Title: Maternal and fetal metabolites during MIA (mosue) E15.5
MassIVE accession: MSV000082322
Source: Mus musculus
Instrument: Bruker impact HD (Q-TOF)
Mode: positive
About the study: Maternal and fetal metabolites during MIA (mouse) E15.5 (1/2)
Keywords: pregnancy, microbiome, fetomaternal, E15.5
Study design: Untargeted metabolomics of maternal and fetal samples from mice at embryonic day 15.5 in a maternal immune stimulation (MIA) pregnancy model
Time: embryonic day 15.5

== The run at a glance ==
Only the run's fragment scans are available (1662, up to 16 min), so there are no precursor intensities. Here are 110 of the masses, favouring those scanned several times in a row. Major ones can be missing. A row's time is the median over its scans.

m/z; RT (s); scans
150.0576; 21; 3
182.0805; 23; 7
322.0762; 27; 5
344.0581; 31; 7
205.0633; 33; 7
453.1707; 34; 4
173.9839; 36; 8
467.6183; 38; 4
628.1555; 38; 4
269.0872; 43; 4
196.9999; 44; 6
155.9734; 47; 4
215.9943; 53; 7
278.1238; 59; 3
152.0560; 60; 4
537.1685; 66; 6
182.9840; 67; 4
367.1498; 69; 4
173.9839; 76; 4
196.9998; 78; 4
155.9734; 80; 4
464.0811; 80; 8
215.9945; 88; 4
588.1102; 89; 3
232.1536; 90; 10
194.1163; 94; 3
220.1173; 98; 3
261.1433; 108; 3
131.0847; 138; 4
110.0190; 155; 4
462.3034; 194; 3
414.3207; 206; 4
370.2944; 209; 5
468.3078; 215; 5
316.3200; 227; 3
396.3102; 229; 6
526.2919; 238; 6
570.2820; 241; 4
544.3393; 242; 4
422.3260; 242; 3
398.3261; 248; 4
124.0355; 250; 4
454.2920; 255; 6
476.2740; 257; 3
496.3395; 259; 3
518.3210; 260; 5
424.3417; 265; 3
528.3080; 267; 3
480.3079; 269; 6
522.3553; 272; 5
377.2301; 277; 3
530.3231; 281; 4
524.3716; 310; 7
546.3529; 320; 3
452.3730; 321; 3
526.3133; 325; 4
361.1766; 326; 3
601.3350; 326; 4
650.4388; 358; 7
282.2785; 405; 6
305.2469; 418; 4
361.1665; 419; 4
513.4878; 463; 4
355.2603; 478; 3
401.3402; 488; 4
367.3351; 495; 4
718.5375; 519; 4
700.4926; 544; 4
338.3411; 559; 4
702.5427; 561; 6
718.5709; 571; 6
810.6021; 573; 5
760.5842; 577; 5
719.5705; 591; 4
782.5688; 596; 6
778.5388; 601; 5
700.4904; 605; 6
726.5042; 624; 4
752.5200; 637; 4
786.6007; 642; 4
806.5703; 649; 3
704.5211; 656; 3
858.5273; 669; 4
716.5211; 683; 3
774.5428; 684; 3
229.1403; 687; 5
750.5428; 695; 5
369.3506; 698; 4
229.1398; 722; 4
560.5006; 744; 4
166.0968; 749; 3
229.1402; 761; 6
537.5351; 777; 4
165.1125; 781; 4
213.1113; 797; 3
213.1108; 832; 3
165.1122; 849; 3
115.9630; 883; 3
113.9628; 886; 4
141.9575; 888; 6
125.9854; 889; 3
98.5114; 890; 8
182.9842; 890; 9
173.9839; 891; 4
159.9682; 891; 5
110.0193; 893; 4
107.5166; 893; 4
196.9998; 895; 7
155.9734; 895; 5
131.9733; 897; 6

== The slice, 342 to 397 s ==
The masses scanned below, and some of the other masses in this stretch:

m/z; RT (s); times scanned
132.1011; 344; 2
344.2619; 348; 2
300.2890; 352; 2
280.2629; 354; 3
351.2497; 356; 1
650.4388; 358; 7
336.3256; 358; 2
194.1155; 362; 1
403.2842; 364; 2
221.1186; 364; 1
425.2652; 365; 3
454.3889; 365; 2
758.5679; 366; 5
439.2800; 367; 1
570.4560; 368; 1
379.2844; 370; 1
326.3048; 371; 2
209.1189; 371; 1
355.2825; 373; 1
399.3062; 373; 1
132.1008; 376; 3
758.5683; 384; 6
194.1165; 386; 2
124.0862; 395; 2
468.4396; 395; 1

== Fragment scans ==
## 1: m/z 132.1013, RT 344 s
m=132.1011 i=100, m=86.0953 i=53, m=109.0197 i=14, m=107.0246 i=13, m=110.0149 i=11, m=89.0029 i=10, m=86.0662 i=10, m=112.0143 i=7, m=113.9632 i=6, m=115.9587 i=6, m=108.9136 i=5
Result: Ion C6H14NO2+, likely [M+H]+ of C6H13NO2; structure open.

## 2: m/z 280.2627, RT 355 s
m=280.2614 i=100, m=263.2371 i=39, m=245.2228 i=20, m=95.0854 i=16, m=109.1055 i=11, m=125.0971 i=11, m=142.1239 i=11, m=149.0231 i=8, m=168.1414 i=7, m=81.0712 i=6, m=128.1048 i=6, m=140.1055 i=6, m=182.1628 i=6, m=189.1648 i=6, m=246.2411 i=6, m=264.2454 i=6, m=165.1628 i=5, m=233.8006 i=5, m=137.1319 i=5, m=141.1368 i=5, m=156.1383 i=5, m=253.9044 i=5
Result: Tentatively the lipid FA 18:2 amide (C18H33NO, [M+H]+).

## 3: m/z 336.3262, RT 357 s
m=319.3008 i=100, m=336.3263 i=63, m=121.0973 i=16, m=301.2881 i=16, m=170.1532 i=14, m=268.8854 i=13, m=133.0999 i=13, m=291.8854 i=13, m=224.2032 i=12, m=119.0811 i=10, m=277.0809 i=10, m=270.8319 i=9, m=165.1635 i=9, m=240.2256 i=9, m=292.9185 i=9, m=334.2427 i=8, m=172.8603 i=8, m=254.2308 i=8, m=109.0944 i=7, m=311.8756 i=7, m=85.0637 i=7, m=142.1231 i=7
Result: Ion formula probably C22H42NO+. This scan alone may not settle the call.

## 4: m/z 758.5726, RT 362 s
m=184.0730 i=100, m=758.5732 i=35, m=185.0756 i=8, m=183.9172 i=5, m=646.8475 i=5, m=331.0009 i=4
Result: Likely the lipid PC 34:2 (C42H80NO8P, [M+H]+). This scan alone may not settle the call.
Peaks:
- m/z 758.5732 precursor
- m/z 184.0730 C5H15NO4P+

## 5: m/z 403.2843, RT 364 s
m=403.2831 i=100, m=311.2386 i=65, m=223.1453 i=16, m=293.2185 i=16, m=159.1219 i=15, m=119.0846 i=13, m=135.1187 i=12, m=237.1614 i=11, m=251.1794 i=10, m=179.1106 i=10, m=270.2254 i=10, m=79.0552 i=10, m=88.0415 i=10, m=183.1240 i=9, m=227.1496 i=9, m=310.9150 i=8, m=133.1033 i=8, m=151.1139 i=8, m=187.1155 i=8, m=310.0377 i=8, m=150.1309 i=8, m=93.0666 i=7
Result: Ion formula probably C25H39O4+. This scan alone may not settle the call.

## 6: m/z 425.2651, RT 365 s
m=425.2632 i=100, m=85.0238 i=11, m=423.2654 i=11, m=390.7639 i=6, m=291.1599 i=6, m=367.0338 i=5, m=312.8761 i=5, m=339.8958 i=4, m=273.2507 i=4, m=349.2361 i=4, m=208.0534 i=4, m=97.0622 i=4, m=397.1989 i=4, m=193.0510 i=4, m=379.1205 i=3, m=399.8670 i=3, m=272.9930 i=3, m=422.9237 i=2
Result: Ion formula probably C25H38NaO4+. This ion alone may not settle the call.

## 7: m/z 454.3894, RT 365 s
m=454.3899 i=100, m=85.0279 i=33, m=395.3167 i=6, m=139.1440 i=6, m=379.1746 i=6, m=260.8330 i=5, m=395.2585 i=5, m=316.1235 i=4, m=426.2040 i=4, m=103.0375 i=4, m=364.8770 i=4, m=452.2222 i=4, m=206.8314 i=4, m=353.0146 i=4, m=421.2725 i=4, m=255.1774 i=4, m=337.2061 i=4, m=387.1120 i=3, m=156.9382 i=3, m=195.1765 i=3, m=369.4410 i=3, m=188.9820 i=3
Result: Ion formula probably C27H52NO4+. This scan alone may not settle the call.

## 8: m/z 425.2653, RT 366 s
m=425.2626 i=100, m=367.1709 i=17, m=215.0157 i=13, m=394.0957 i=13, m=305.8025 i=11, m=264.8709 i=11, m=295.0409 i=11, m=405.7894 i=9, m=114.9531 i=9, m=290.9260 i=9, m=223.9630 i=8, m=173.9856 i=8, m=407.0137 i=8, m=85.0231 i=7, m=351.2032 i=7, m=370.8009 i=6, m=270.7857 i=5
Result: Ion formula probably C25H38NaO4+. This ion alone may not settle the call.

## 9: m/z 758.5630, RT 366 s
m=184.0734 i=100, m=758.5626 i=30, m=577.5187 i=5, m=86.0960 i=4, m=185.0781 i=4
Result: Tentatively the lipid PC 34:2 (C42H80NO8P, [M+H]+). This scan alone may not settle the call.
Peaks:
- m/z 758.5626 precursor
- m/z 184.0734 C5H15NO4P+
- m/z 86.0960 C5H12N+

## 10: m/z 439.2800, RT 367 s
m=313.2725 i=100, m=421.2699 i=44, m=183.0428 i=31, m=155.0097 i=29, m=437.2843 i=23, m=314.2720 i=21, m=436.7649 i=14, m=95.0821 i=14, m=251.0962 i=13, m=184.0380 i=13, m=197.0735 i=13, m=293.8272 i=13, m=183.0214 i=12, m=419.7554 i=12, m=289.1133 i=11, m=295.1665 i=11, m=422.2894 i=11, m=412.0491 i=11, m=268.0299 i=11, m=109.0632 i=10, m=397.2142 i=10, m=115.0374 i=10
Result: Ion C21H44O7P+, likely [M+H]+ of C21H43O7P; structure open.

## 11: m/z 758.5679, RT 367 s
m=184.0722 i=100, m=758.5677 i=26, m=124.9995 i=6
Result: Lipid: PC 34:2 (C42H80NO8P, [M+H]+). Sum composition; the individual chains are not resolved.
Peaks:
- m/z 758.5677 precursor
- m/z 184.0722 C5H15NO4P+
- m/z 124.9995 C2H6O4P+

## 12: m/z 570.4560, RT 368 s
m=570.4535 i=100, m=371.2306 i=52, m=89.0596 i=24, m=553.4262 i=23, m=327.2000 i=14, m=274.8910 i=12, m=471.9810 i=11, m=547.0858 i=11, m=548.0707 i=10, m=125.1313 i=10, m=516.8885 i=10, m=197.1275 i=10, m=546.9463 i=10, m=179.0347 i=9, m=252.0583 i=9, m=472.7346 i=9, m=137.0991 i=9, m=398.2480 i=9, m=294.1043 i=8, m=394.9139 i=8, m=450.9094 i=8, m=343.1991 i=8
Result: Losses from the precursor: NH3 to 553.4262. Small ions: 125.1313 C9H17+, 89.0596 C4H9O2+.

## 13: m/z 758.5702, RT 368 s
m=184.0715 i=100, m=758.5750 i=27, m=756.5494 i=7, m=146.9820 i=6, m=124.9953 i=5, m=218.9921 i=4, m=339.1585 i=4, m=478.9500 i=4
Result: Likely the lipid PC 34:2 (C42H80NO8P, [M+H]+).
Peaks:
- m/z 339.1585 C21H23O4+
- m/z 184.0715 C5H15NO4P+

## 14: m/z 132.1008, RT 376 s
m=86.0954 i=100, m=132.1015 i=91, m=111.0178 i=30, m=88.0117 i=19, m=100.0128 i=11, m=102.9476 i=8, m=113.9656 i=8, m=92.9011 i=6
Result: Ion C6H14NO2+, likely [M+H]+ of C6H13NO2; structure open. Class: Carboxylic acids and derivatives. This scan alone may not settle the call.
Possible structures for C6H13NO2 [M+H]+ (probability):
- Leucine, CC(C)CC(N)C(=O)O 0.16
- Isoleucine, CCC(C)C(N)C(=O)O 0.03
- none of these 0.81
Peaks:
- m/z 132.1015 precursor
- m/z 86.0954 C5H12N+ (CH2O2 lost)

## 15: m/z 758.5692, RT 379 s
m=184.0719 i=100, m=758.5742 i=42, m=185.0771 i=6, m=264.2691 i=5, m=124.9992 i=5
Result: [M+H]+ of PC 34:2, C42H80NO8P (rule-based lipid annotation).
Peaks:
- m/z 758.5742 precursor
- m/z 184.0719 C5H15NO4P+
- m/z 124.9992 C2H6O4P+

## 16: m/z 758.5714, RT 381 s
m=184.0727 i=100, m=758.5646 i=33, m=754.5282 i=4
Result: PC 34:2, C42H80NO8P, [M+H]+; phosphatidylcholine by its class-specific fragments.
Peaks:
- m/z 758.5646 precursor
- m/z 184.0727 C5H15NO4P+

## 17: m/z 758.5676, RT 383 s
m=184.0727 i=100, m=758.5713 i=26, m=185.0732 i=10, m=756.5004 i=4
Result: Fragments are those of a phosphatidylcholine. Mass fits PC 34:2, C42H80NO8P, as [M+H]+.
Peaks:
- m/z 758.5713 precursor
- m/z 184.0727 C5H15NO4P+

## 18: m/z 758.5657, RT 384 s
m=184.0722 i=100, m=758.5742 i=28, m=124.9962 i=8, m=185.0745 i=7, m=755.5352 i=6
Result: Lipid: PC 34:2 (C42H80NO8P, [M+H]+).
Peaks:
- m/z 758.5742 precursor
- m/z 184.0722 C5H15NO4P+

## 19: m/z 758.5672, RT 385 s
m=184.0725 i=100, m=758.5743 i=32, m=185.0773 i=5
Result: Lipid: PC 34:2 (C42H80NO8P, [M+H]+).
Peaks:
- m/z 758.5743 precursor
- m/z 184.0725 C5H15NO4P+

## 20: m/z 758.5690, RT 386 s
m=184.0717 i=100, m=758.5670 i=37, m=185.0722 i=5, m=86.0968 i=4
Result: PC 34:2, C42H80NO8P, [M+H]+; phosphatidylcholine by its class-specific fragments. Only the total of carbons and double bonds is known.
Peaks:
- m/z 758.5670 precursor
- m/z 184.0717 C5H15NO4P+
- m/z 86.0968 C5H12N+

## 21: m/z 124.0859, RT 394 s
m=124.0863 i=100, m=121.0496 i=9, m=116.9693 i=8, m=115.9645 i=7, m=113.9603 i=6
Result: Ion formula probably C6H10N3+. This scan alone may not settle the call.

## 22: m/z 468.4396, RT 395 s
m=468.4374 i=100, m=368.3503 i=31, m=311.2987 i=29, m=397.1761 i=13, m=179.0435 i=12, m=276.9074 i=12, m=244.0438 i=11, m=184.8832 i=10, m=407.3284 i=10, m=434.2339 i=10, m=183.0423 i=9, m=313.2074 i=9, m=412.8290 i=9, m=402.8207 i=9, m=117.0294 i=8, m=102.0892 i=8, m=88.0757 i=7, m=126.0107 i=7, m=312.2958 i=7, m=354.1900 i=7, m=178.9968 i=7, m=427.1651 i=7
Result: Ion formula probably C29H58NO3+.

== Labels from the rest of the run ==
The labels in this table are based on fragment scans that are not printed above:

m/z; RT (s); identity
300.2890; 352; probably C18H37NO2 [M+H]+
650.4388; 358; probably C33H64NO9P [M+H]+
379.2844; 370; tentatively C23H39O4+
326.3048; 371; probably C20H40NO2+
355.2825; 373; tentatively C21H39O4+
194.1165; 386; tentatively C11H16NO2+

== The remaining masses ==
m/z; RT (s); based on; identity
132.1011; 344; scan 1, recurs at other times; probably C6H13NO2 [M+H]+ (perhaps background, or a peak's tail)
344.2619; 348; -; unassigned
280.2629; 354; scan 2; tentatively FA 18:2 amide, C18H33NO [M+H]+
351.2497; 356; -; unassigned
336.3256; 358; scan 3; tentatively C22H42NO+
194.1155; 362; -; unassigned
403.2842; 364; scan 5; tentatively C25H39O4+
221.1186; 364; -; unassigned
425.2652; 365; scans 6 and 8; tentatively C25H38NaO4+
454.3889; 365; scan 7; tentatively C27H52NO4+
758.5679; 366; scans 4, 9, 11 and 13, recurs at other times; likely PC 34:2, C42H80NO8P [M+H]+ (perhaps background, or a peak's tail)
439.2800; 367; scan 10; probably C21H43O7P [M+H]+
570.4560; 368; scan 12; unassigned
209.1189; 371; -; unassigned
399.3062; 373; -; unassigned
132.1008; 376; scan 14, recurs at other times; probably C6H13NO2 [M+H]+ (perhaps background, or a peak's tail)
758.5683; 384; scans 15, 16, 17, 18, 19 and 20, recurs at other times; PC 34:2, C42H80NO8P [M+H]+ (perhaps background, or a peak's tail)
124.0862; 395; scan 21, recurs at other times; tentatively C6H10N3+ (perhaps background, or a peak's tail)
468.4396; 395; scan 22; tentatively C29H58NO3+